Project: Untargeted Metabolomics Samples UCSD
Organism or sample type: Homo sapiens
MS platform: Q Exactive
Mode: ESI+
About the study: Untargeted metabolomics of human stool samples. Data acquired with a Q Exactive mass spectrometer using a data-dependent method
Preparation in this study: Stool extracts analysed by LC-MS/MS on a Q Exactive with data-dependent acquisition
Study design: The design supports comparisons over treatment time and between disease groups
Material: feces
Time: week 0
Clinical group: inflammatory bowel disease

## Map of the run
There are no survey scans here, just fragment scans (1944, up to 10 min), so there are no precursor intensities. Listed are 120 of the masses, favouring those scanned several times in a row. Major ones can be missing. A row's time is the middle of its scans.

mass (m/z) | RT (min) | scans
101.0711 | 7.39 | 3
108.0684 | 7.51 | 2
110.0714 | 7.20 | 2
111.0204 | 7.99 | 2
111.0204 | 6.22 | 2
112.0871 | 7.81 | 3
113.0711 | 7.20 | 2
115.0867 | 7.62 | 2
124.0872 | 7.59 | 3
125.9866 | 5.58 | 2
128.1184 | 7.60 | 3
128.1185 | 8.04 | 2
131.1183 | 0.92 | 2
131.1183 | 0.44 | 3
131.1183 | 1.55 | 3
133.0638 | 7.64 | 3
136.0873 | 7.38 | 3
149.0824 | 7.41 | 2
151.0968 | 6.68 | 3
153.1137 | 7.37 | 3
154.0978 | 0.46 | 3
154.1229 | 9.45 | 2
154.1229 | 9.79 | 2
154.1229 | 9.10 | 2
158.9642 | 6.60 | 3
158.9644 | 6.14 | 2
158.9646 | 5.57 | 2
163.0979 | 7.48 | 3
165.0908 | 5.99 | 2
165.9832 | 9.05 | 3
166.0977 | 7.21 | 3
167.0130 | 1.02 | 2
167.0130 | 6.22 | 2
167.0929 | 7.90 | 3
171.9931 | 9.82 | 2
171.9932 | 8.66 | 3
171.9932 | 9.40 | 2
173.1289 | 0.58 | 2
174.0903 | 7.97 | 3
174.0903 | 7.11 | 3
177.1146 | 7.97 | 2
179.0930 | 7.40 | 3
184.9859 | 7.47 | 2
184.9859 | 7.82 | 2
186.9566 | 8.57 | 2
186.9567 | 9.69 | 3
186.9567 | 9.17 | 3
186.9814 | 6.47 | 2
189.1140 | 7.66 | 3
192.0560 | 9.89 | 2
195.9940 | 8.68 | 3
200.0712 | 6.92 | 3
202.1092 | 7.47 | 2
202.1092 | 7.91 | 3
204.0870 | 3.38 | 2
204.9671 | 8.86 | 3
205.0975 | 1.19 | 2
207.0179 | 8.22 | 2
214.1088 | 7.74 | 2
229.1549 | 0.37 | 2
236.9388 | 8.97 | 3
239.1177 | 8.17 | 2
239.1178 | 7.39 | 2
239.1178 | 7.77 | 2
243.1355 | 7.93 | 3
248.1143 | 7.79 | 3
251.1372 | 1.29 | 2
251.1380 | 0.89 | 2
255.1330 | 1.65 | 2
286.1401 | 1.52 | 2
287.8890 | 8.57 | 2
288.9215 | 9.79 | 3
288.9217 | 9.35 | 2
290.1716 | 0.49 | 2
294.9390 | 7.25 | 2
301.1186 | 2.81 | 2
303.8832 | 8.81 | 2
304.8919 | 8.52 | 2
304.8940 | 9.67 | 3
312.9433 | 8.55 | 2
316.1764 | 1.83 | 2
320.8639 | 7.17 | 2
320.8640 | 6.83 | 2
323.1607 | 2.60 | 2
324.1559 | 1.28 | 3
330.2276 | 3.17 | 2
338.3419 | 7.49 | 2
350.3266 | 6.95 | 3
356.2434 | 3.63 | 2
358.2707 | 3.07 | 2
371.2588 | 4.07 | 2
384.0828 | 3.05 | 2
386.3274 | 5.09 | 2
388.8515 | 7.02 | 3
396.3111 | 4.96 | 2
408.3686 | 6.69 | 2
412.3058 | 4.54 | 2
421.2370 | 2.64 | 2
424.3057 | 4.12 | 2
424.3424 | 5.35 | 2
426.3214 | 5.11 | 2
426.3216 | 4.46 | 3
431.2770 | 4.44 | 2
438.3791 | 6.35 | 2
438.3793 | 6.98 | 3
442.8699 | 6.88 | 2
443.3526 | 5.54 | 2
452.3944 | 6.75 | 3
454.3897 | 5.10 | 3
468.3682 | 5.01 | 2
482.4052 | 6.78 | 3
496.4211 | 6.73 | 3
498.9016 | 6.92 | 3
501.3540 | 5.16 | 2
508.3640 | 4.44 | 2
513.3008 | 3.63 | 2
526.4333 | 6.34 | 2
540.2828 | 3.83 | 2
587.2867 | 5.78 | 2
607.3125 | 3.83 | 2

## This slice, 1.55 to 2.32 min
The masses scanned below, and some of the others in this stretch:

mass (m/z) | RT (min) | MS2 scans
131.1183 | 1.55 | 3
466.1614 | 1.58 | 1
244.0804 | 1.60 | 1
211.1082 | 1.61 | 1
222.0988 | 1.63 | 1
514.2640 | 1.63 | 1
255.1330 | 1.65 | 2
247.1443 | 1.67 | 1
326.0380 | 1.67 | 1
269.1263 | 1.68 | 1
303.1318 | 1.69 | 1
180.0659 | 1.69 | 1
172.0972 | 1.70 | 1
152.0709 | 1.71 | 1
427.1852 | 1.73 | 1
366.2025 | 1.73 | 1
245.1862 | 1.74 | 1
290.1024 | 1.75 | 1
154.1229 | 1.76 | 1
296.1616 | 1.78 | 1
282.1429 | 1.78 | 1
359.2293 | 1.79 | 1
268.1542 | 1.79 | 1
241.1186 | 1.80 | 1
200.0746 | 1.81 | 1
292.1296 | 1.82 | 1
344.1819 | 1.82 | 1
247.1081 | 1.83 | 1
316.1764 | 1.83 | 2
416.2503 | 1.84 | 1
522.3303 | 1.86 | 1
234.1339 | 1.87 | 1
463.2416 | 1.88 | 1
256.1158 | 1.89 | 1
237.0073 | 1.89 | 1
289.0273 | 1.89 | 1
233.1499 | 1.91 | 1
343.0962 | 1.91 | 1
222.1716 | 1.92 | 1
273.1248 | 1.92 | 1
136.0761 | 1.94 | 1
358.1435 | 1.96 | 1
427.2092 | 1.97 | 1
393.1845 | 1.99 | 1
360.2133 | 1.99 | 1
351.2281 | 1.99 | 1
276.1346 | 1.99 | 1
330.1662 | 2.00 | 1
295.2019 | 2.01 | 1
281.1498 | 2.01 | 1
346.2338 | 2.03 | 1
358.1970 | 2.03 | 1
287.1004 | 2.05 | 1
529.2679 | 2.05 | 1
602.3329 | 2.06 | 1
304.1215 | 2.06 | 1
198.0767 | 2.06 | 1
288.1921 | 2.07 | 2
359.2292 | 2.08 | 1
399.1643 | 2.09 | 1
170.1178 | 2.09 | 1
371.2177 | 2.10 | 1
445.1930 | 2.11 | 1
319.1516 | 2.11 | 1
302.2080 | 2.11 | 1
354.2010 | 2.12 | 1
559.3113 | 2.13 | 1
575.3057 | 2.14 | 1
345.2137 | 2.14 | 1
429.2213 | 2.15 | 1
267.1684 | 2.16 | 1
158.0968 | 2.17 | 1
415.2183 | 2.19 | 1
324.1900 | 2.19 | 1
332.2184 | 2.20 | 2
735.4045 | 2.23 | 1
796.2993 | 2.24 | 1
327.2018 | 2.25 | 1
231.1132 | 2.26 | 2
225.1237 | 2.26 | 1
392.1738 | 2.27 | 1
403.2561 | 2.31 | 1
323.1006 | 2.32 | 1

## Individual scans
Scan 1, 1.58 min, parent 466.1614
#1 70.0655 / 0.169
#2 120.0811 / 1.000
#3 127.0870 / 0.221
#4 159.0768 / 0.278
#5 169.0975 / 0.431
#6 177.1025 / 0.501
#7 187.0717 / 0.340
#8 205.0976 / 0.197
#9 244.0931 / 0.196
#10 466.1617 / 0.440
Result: Ranked ion formulas (unconfirmed): C24H24N3O7+ 0.58. Top candidate: [M+H]+ of C24H23N3O7. If C24H24N3O7+: peaks explained: 244.0931 C9H14N3O5+, 205.0976 C11H13N2O2+, 187.0717 C7H11N2O4+, 177.1025 C10H13N2O+, 169.0975 C8H13N2O2+, 159.0768 C6H11N2O3+, 127.0870 C6H11N2O+, 120.0811 C8H10N+, 70.0655 C4H8N+.

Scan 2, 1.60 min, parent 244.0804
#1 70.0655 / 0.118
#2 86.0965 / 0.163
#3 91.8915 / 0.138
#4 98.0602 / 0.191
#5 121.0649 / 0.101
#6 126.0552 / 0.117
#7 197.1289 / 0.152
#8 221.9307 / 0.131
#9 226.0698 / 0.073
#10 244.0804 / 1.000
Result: Neutral losses: H2O to 226.0698. Fragments with one fitting formula: 126.0552 C6H8NO2+, 98.0602 C5H8NO+, 86.0965 C5H12N+, 70.0655 C4H8N+.

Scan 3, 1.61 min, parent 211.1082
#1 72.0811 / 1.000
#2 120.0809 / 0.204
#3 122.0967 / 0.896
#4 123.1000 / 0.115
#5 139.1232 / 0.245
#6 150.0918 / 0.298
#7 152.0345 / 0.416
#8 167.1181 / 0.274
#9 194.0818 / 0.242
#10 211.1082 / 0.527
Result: Ion C10H15N2O3+, likely [M+H]+ of C10H14N2O3; structure open.
Peaks:
72.0811 C4H10N+
120.0809 C8H10N+ (loss of C2H5NO3)
122.0967 C8H12N+ (loss of C2H3NO3)
139.1232 C8H15N2+ (loss of C2O3)
150.0918 C9H12NO+ (loss of CH3NO2)
152.0345 C7H6NO3+ (loss of C3H9N)
167.1181 C9H15N2O+ (loss of CO2)
194.0818 C10H12NO3+ (loss of NH3)
211.1082 C10H15N2O3+ (precursor)
Candidates for C10H14N2O3 [M+H]+, with the chance of each:
NCCCCn1c(C=O)ccc1C(=O)O (in silico), p=0.12
none of these, p=0.88

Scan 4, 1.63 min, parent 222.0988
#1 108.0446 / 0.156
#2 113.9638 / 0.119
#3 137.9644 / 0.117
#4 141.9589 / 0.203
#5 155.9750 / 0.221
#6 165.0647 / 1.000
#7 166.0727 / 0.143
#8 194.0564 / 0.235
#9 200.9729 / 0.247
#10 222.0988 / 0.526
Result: [M+H]+ of C9H11N5O2; a weak lead is Isosepiapterin, CCC(=O)C1=Nc2c([nH]c(N)nc2=O)NC1 or something close to it.
Peaks:
108.0446 C6H6NO+
165.0647 C6H7N5O+•
166.0727 C6H8N5O+ (loss of C3H4O)
222.0988 C9H12N5O2+ (precursor)
Candidates, with the chance of each:
Isosepiapterin, CCC(=O)C1=Nc2c([nH]c(N)nc2=O)NC1 as [M+H]+, p=0.38
Dihydrobiopterin, CC(O)C(O)C1=Nc2c([nH]c(N)nc2=O)NC1 as [M+H-H2O]+, p=0.05
none of these, p=0.57

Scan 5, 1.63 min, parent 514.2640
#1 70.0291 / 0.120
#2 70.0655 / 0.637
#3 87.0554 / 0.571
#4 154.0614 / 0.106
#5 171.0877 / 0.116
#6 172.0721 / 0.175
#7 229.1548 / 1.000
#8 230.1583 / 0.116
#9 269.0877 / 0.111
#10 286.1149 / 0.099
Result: Ion C21H36N7O8+, likely [M+H]+ of C21H35N7O8; structure open.
Peaks:
70.0291 C3H4NO+
70.0655 C4H8N+
87.0554 C3H7N2O+
154.0614 C6H8N3O2+
171.0877 C6H11N4O2+
172.0721 C6H10N3O3+
229.1548 C11H21N2O3+
269.0877 C10H13N4O5+
286.1149 C10H16N5O5+

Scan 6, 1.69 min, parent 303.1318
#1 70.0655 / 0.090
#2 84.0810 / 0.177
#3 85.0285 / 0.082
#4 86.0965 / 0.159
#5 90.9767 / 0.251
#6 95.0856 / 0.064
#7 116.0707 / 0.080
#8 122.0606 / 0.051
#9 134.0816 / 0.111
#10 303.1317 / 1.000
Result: Ion formula probably C14H20N2NaO4+. Class: Carboxylic acids and derivatives. Another ion of the same compound would help confirm this.
Peaks:
70.0655 C4H8N+
84.0810 C5H10N+
85.0285 C4H5O2+
86.0965 C5H12N+
95.0856 C7H11+
116.0707 C5H10NO2+
122.0606 C7H8NO+
134.0816 C5H12NO3+
303.1317 C14H20N2NaO4+ (precursor)

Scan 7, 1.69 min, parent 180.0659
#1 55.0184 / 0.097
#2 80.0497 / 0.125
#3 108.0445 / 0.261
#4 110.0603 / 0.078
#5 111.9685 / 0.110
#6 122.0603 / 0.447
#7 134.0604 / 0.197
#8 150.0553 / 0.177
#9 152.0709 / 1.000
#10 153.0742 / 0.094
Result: Ion formula probably C9H10NO3+.
Peaks:
55.0184 C3H3O+
80.0497 C5H6N+
108.0445 C6H6NO+ (loss of C3H4O2)
110.0603 C6H8NO+ (loss of C3H2O2)
122.0603 C7H8NO+ (loss of C2H2O2)
134.0604 C8H8NO+ (loss of CH2O2)
150.0553 C8H8NO2+ (loss of CH2O)
152.0709 C8H10NO2+ (loss of CO)

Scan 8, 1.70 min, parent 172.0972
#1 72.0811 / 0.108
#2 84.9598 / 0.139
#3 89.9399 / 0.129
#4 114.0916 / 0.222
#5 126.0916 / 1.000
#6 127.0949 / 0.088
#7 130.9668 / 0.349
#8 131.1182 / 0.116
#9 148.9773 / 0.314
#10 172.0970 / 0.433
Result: Ion C8H14NO3+, likely [M+H]+ of C8H13NO3; structure open.
Peaks:
72.0811 C4H10N+
114.0916 C6H12NO+ (loss of C2H2O2)
126.0916 C7H12NO+ (loss of CH2O2)
172.0970 C8H14NO3+ (precursor)

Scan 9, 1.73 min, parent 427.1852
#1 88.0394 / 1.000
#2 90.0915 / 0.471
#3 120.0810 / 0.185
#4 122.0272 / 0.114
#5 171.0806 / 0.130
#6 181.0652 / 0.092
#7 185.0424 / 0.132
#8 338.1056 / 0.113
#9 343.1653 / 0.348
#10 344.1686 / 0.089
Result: Fragments with one fitting formula: 120.0810 C8H10N+, 90.0915 C4H12NO+, 88.0394 C3H6NO2+.

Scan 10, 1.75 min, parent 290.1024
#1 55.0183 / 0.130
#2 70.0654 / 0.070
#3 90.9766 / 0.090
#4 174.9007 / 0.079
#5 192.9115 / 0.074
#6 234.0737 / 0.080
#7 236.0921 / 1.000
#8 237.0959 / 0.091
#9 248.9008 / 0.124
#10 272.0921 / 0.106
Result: Neutral losses: H2O to 272.0921. Ranked ion formulas (unconfirmed): C15H16NO5+ 0.93. Top candidate: [M+H]+ of C15H15NO5. If C15H16NO5+: assigned ions: 272.0921 C15H14NO4+, 236.0921 C12H14NO4+, 70.0654 C4H8N+, 55.0183 C3H3O+.

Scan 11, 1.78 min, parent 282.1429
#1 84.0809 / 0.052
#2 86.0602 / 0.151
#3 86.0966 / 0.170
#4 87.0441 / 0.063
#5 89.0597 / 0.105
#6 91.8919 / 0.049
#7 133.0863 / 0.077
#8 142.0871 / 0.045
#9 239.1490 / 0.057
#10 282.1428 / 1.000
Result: Ion C11H21N3NaO4+, likely [M+Na]+ of C11H21N3O4; structure open. Class: Carboxylic acids and derivatives. Another ion of the same compound would help confirm this.
Peaks:
84.0809 C5H10N+
86.0602 C4H8NO+
86.0966 C5H12N+
87.0441 C4H7O2+
89.0597 C4H9O2+
133.0863 C6H13O3+
142.0871 C7H12NO2+
282.1428 C11H21N3NaO4+ (precursor)

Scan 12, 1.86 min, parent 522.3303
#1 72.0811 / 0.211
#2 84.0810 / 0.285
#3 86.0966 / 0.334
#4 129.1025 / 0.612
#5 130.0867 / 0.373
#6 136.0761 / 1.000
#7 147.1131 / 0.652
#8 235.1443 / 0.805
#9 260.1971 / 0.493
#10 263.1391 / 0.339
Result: Fragments with one fitting formula: 147.1131 C6H15N2O2+, 136.0761 C8H10NO+, 130.0867 C6H12NO2+, 129.1025 C6H13N2O+, 86.0966 C5H12N+, 84.0810 C5H10N+, 72.0811 C4H10N+.

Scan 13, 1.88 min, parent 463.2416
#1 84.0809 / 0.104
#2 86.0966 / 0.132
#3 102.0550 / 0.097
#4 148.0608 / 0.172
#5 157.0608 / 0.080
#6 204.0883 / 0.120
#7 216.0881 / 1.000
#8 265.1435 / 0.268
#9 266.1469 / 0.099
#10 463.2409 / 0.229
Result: Fragments with one fitting formula: 157.0608 C6H9N2O3+, 148.0608 C5H10NO4+, 102.0550 C4H8NO2+, 86.0966 C5H12N+, 84.0809 C5H10N+.

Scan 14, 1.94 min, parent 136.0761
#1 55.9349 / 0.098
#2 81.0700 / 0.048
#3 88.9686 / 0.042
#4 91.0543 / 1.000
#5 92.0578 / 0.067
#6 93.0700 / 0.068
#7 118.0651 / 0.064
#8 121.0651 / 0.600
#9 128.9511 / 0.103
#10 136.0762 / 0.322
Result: Ion formula C8H10NO+; adduct and structure open. Possibly formed in the source.
Peaks:
81.0700 C6H9+ (loss of C2HNO)
91.0543 C7H7+ (loss of CH3NO)
93.0700 C7H9+ (loss of HNCO)
118.0651 C8H8N+ (loss of H2O)
136.0762 C8H10NO+ (precursor)

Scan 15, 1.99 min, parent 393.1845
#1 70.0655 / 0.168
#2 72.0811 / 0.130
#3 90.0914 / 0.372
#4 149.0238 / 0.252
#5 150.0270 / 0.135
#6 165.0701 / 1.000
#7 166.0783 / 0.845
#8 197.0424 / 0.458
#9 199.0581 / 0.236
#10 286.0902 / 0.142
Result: Fragments with one fitting formula: 90.0914 C4H12NO+, 72.0811 C4H10N+, 70.0655 C4H8N+.

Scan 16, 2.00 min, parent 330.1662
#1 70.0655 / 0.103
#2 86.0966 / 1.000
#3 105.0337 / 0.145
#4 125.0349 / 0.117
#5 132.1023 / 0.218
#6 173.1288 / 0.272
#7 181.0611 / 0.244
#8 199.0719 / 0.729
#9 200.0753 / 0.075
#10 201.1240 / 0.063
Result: Ion formula probably C14H24N3O6+.
Peaks:
70.0655 C4H8N+
86.0966 C5H12N+
105.0337 C7H5O+
125.0349 C5H5N2O2+
132.1023 C6H14NO2+
173.1288 C8H17N2O2+
181.0611 C8H9N2O3+
199.0719 C8H11N2O4+
201.1240 C9H17N2O3+

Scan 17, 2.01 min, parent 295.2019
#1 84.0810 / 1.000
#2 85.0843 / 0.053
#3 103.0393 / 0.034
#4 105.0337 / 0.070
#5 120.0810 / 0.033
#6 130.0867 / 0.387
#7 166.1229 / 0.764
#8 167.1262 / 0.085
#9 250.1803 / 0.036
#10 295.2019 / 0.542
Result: Ion formula probably C16H27N2O3+.
Peaks:
84.0810 C5H10N+
105.0337 C7H5O+
130.0867 C6H12NO2+
166.1229 C10H16NO+
295.2019 C16H27N2O3+ (precursor)

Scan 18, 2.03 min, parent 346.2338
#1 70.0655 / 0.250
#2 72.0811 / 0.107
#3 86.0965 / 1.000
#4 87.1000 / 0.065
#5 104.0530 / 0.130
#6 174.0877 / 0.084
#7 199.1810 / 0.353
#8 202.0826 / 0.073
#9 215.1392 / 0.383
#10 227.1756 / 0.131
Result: Ion C16H32N3O5+, likely [M+H]+ of C16H31N3O5; structure open. Class: Polypeptides.
Peaks:
70.0655 C4H8N+
72.0811 C4H10N+
86.0965 C5H12N+
174.0877 C6H12N3O3+
199.1810 C11H23N2O+
202.0826 C7H12N3O4+
215.1392 C10H19N2O3+
227.1756 C12H23N2O2+

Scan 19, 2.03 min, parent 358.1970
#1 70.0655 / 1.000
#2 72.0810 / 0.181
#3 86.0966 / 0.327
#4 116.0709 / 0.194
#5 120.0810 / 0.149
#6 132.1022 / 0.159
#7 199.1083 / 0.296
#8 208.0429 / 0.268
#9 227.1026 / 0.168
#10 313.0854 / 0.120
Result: Ion C16H28N3O6+, likely [M+H]+ of C16H27N3O6; structure open.
Peaks:
70.0655 C4H8N+
72.0810 C4H10N+
86.0966 C5H12N+
116.0709 C5H10NO2+
120.0810 C8H10N+
132.1022 C6H14NO2+
199.1083 C9H15N2O3+
227.1026 C10H15N2O4+

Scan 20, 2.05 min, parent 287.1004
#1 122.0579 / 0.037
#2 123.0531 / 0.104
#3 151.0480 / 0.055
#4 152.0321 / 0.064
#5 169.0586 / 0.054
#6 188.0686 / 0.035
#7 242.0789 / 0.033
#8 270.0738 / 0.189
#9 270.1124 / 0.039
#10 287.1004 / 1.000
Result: [M+Na]+ of C13H16N2O4: Phenylacetylglutamine, NC(=O)CCC(NC(=O)Cc1ccccc1)C(=O)O. Class: Carboxylic acids and derivatives.
Peaks:
122.0579 C5H9NNaO+
123.0531 C4H8N2NaO+
151.0480 C5H8N2NaO2+
152.0321 C5H7NNaO3+
169.0586 C5H10N2NaO3+
188.0686 C9H11NNaO2+ (loss of C4H5NO2)
242.0789 C12H13NNaO3+ (loss of CH3NO)
270.0738 C13H13NNaO4+ (loss of NH3)
287.1004 C13H16N2NaO4+ (precursor)
Candidates for C13H16N2O4 [M+Na]+, with the chance of each:
Phenylacetylglutamine, NC(=O)CCC(NC(=O)Cc1ccccc1)C(=O)O, p=0.91
none of these, p=0.09

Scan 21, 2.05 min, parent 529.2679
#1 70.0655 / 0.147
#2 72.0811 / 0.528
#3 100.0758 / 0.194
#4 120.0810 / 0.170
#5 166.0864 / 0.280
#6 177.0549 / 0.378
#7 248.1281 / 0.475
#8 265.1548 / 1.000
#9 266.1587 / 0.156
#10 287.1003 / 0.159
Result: Fragments with one fitting formula: 120.0810 C8H10N+, 100.0758 C5H10NO+, 72.0811 C4H10N+, 70.0655 C4H8N+.

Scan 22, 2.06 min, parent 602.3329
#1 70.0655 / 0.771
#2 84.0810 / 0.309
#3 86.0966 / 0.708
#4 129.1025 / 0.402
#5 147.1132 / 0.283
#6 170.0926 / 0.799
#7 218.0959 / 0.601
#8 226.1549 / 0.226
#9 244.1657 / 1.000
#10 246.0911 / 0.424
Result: Ion C26H48N7O7S+, likely [M+H]+ of C26H47N7O7S; structure open. Class: Polypeptides.
Peaks:
70.0655 C4H8N+
84.0810 C5H10N+
86.0966 C5H12N+
129.1025 C6H13N2O+
147.1132 C6H15N2O2+
170.0926 C7H12N3O2+
226.1549 C11H20N3O2+
244.1657 C11H22N3O3+

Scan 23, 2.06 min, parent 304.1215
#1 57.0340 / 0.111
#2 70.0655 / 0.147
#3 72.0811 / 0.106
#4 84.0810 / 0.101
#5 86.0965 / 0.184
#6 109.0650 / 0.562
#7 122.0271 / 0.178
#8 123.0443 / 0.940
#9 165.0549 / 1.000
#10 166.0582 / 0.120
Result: Ion C13H22NO5S+, likely [M+H]+ of C13H21NO5S; structure open. A better scan would help confirm this.
Peaks:
57.0340 C3H5O+
70.0655 C4H8N+
72.0811 C4H10N+
84.0810 C5H10N+
86.0965 C5H12N+
109.0650 C7H9O+
122.0271 C3H8NO2S+
123.0443 C7H7O2+
165.0549 C9H9O3+

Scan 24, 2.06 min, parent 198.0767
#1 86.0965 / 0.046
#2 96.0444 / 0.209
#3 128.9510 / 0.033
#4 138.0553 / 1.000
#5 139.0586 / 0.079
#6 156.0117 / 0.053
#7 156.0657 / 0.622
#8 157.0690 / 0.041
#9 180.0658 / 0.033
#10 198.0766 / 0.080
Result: Ion C9H12NO4+, likely [M+H]+ of C9H11NO4; structure open.
Peaks:
96.0444 C5H6NO+
138.0553 C7H8NO2+ (loss of C2H4O2)
156.0657 C7H10NO3+ (loss of C2H2O)
198.0766 C9H12NO4+ (precursor)

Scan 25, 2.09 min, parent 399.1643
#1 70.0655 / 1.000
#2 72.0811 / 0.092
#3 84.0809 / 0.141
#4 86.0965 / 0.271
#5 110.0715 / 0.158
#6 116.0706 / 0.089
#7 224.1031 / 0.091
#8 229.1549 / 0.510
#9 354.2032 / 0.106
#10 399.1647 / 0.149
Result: Ion C18H24N4NaO5+, likely [M+Na]+ of C18H24N4O5; structure open. Another ion of the same compound would help confirm this.
Peaks:
70.0655 C4H8N+
72.0811 C4H10N+
84.0809 C5H10N+
86.0965 C5H12N+
110.0715 C5H8N3+
116.0706 C5H10NO2+
224.1031 C10H14N3O3+
229.1549 C11H21N2O3+
399.1647 C18H24N4NaO5+ (precursor)

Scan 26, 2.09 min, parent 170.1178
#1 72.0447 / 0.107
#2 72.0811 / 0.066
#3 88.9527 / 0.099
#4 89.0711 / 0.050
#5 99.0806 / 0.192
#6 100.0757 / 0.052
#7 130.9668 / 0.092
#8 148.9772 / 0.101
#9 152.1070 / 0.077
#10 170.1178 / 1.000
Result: Ion formula probably C9H16NO2+.
Peaks:
72.0447 C3H6NO+ (loss of C6H10O)
72.0811 C4H10N+ (loss of C5H6O2)
99.0806 C6H11O+ (loss of C3H5NO)
100.0757 C5H10NO+ (loss of C4H6O)
152.1070 C9H14NO+ (loss of H2O)
170.1178 C9H16NO2+ (precursor)

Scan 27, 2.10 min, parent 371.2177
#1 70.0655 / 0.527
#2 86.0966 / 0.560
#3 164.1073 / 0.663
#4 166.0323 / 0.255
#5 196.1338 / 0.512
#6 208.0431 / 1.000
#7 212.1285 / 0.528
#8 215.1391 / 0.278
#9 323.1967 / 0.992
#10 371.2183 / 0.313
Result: Ion formula probably C18H31N2O6+.
Peaks:
70.0655 C4H8N+
86.0966 C5H12N+
164.1073 C10H14NO+
196.1338 C11H18NO2+
212.1285 C11H18NO3+
215.1391 C10H19N2O3+
323.1967 C17H27N2O4+ (loss of CH4O2)
371.2183 C18H31N2O6+ (precursor)

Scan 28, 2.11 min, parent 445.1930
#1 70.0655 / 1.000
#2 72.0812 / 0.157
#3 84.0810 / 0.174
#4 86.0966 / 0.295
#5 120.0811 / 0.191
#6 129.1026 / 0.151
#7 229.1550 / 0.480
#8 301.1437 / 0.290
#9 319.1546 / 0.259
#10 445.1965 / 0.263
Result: Fragments with one fitting formula: 129.1026 C6H13N2O+, 120.0811 C8H10N+, 86.0966 C5H12N+, 84.0810 C5H10N+, 72.0812 C4H10N+, 70.0655 C4H8N+. Ranked ion formulas (unconfirmed): C18H29N4O9+ 0.18.

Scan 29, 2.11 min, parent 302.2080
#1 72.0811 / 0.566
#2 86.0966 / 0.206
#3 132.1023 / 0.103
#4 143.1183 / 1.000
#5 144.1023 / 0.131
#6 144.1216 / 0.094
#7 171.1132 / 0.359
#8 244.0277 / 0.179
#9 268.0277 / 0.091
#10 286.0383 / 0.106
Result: Ion C14H28N3O4+, likely [M+H]+ of C14H27N3O4; structure open.
Peaks:
72.0811 C4H10N+
86.0966 C5H12N+
132.1023 C6H14NO2+
143.1183 C7H15N2O+
144.1023 C7H14NO2+
171.1132 C8H15N2O2+
Candidates for C14H27N3O4 [M+H]+, with the chance of each:
Ala-Val-Ile, CCC(C)C(NC(=O)C(NC(=O)C(C)N)C(C)C)C(=O)O, p=0.17
Ala-Val-Leu, CC(C)CC(NC(=O)C(NC(=O)C(C)N)C(C)C)C(=O)O, p=0.12
none of these, p=0.71

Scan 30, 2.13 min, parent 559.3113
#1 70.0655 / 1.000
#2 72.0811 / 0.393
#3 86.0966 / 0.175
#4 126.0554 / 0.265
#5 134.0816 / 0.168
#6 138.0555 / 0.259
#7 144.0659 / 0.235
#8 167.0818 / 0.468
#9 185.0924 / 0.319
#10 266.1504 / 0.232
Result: Fragments with one fitting formula: 167.0818 C8H11N2O2+, 144.0659 C6H10NO3+, 138.0555 C7H8NO2+, 134.0816 C5H12NO3+, 126.0554 C6H8NO2+, 86.0966 C5H12N+, 72.0811 C4H10N+, 70.0655 C4H8N+.

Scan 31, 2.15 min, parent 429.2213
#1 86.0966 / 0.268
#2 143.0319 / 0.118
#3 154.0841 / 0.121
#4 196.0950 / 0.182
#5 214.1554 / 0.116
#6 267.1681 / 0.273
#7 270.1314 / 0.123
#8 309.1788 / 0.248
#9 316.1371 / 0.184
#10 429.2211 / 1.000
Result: Ion C18H34N2NaO8+, likely [M+Na]+ of C18H34N2O8; structure open. Class: Carboxylic acids and derivatives.
Peaks:
86.0966 C5H12N+
143.0319 C4H8NaO4+
154.0841 C6H13NNaO2+
196.0950 C8H15NNaO3+
267.1681 C12H24N2NaO3+
270.1314 C11H21NNaO5+
309.1788 C14H26N2NaO4+
316.1371 C12H23NNaO7+
429.2211 C18H34N2NaO8+ (precursor)

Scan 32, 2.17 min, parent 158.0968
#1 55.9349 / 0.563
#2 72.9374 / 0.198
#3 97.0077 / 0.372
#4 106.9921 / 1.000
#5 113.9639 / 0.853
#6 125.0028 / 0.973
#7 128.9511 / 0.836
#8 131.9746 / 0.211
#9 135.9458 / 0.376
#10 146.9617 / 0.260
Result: Ion formula probably C11H12N+. This spectrum alone may not be enough to confirm it. Much of the strong signal is not assigned to this ion.

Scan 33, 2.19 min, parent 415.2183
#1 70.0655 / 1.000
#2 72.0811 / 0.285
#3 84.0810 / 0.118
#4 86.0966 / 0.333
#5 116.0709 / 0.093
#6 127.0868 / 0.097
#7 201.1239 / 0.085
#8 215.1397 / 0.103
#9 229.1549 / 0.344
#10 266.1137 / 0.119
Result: Ion C18H31N4O7+, likely [M+H]+ of C18H30N4O7; structure open. Class: Polypeptides.
Peaks:
70.0655 C4H8N+
72.0811 C4H10N+
84.0810 C5H10N+
86.0966 C5H12N+
116.0709 C5H10NO2+
127.0868 C6H11N2O+
201.1239 C9H17N2O3+
215.1397 C10H19N2O3+
229.1549 C11H21N2O3+
266.1137 C12H16N3O4+
Candidates for C18H30N4O7 [M+H]+, with the chance of each:
CCC(C)C(NC(=O)C(CCC(=O)O)NC(=O)CNC(=O)C1CCCN1)C(=O)O (in silico), p=0.10
CC(C)CC(NC(=O)C(CCC(=O)O)NC(=O)CNC(=O)C1CCCN1)C(=O)O (in silico), p=0.09
none of these, p=0.81

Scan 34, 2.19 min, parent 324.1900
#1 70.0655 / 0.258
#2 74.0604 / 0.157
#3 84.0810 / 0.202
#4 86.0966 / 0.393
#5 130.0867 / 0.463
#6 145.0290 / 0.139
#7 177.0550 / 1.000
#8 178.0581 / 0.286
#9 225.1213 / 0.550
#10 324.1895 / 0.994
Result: Comes out with scan 29, and together they fit one molecule, C14H27N3O4, as [M+H]+ there and [M+Na]+ here. So this ion is probably C14H27N3NaO4+.
Peaks:
70.0655 C4H8N+
74.0604 C3H8NO+
84.0810 C5H10N+
86.0966 C5H12N+
130.0867 C6H12NO2+
145.0290 C9H5O2+
177.0550 C10H9O3+
225.1213 C9H18N2NaO3+ (loss of C5H9NO)
324.1895 C14H27N3NaO4+ (precursor)
Candidates for C14H27N3O4 [M+Na]+, with the chance of each:
Leu-Ala-Val, CC(C)CC(N)C(=O)NC(C)C(=O)NC(C(=O)O)C(C)C, p=0.08
Ile-Ala-Val, CCC(C)C(N)C(=O)NC(C)C(=O)NC(C(=O)O)C(C)C, p=0.06
Ala-Leu-Val, CC(C)CC(NC(=O)C(C)N)C(=O)NC(C(=O)O)C(C)C, p=0.06
Ala-Ile-Val, CCC(C)C(NC(=O)C(C)N)C(=O)NC(C(=O)O)C(C)C, p=0.05
none of these, p=0.75

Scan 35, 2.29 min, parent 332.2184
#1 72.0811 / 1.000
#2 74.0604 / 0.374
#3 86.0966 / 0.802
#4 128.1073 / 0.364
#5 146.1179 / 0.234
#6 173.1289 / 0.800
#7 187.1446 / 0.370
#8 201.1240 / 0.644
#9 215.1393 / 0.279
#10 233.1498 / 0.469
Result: Ion C15H30N3O5+, likely [M+H]+ of C15H29N3O5; structure open. Class: Polypeptides.
Peaks:
72.0811 C4H10N+
74.0604 C3H8NO+
86.0966 C5H12N+
128.1073 C7H14NO+
146.1179 C7H16NO2+
173.1289 C8H17N2O2+
187.1446 C9H19N2O2+
201.1240 C9H17N2O3+
215.1393 C10H19N2O3+
233.1498 C10H21N2O4+ (loss of C5H9NO)
Candidates for C15H29N3O5 [M+H]+, with the chance of each:
Leu-Thr-Val, CC(C)CC(N)C(=O)NC(C(=O)NC(C(=O)O)C(C)C)C(C)O, p=0.07
Val-Thr-Leu, CC(C)CC(NC(=O)C(NC(=O)C(N)C(C)C)C(C)O)C(=O)O, p=0.07
none of these, p=0.86

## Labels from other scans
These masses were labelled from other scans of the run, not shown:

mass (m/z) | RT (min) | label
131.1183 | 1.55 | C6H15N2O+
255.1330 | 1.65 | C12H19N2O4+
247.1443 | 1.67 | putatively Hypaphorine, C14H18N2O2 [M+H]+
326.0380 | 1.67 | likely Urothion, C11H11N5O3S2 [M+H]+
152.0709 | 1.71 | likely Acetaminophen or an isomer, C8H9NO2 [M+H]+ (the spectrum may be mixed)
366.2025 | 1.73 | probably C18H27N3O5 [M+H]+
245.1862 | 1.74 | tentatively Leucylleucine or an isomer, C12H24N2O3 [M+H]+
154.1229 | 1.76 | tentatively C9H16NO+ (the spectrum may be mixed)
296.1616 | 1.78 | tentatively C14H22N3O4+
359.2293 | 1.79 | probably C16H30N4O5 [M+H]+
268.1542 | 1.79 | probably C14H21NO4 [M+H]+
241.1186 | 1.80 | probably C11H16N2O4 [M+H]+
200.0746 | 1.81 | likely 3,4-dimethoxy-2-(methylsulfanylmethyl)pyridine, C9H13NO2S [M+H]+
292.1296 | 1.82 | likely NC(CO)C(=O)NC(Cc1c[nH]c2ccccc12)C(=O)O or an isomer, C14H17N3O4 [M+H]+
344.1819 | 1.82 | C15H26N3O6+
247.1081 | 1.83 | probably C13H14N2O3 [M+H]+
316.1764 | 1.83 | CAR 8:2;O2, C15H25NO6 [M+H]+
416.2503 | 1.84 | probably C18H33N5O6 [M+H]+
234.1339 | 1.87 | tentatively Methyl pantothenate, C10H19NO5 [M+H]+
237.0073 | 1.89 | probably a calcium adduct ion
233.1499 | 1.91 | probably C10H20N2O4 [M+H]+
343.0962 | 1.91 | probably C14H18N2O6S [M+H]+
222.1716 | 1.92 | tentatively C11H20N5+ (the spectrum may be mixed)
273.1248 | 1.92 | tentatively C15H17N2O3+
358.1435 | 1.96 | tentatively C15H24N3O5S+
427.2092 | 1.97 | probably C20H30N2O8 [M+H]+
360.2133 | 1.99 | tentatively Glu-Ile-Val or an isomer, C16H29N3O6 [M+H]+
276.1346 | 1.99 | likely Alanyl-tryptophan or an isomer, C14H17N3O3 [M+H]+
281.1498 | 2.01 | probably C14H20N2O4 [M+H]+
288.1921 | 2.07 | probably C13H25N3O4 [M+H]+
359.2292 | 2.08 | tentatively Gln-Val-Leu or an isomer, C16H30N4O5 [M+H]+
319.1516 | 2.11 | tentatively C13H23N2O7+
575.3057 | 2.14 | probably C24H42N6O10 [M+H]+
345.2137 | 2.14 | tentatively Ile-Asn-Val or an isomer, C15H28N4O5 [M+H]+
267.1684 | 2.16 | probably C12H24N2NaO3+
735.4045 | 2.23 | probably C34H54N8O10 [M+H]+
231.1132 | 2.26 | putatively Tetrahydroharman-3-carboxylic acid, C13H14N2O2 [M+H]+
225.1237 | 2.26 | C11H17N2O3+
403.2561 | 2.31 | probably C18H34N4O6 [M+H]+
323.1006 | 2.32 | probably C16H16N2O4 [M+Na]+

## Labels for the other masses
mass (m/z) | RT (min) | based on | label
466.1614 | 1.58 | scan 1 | no label
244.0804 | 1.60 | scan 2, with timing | probably [M+Na]+ of the molecule that gives 222.0988 (tentatively Isosepiapterin or an isomer)
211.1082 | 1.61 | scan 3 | probably C10H14N2O3 [M+H]+
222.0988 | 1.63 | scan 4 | tentatively Isosepiapterin or an isomer, C9H11N5O2 [M+H]+
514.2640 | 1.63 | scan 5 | probably C21H35N7O8 [M+H]+
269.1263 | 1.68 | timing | probably [M+Na]+ of the molecule that gives 247.1443 (putatively Hypaphorine)
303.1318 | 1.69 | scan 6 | tentatively C14H20N2NaO4+
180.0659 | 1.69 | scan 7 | tentatively C9H10NO3+
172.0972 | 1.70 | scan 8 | probably C8H13NO3 [M+H]+
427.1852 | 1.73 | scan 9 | no label
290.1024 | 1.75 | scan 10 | no label
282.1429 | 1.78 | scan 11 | probably C11H21N3O4 [M+Na]+
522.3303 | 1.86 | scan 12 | no label
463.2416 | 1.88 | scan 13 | no label
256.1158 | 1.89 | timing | probably [M+Na]+ of the molecule that gives 234.1339 (tentatively Methyl pantothenate)
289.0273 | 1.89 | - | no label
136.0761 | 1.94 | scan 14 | C8H10NO+
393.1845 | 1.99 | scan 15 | no label
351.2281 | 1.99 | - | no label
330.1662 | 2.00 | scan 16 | tentatively C14H24N3O6+
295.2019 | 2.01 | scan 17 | tentatively C16H27N2O3+
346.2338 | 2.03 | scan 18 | probably C16H31N3O5 [M+H]+
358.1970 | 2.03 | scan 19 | probably C16H27N3O6 [M+H]+
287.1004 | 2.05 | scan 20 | Phenylacetylglutamine, C13H16N2O4 [M+Na]+
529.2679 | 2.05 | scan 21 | no label
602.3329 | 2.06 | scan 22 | probably C26H47N7O7S [M+H]+
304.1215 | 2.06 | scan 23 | probably C13H21NO5S [M+H]+
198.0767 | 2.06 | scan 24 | probably C9H11NO4 [M+H]+
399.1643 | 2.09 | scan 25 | probably C18H24N4O5 [M+Na]+
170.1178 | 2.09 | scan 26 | tentatively C9H16NO2+
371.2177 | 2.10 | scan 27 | tentatively C18H31N2O6+
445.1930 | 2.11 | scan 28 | no label
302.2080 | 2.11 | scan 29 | probably C14H27N3O4 [M+H]+
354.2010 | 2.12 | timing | probably [M+Na]+ of the molecule that gives 332.2184 (C15H29N3O5)
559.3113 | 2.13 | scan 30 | no label
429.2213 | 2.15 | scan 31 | probably C18H34N2O8 [M+Na]+
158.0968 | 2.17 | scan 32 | tentatively C11H12N+ (the spectrum may be mixed)
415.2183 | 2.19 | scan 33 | probably C18H30N4O7 [M+H]+
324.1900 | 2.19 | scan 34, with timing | probably [M+Na]+ of the molecule that gives 302.2080 (C14H27N3O4)
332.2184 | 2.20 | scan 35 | probably C15H29N3O5 [M+H]+
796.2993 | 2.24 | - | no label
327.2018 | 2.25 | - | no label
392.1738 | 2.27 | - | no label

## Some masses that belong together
- At 1.63 min, 2 masses probably come from one molecule, tentatively Isosepiapterin or an isomer (C9H11N5O2): 222.0988 [M+H]+ and 244.0804 [M+Na]+.
- At 1.67 min, 2 masses probably come from one molecule, putatively Hypaphorine (C14H18N2O2): 247.1443 [M+H]+ and 269.1263 [M+Na]+.
- At 1.87 min, 2 masses probably come from one molecule, tentatively Methyl pantothenate (C10H19NO5): 234.1339 [M+H]+ and 256.1158 [M+Na]+.
- At 2.11 min, 2 masses probably come from one molecule, C14H27N3O4: 302.2080 [M+H]+ and 324.1900 [M+Na]+.
- At 2.20 min, 2 masses probably come from one molecule, C15H29N3O5: 332.2184 [M+H]+ and 354.2010 [M+Na]+.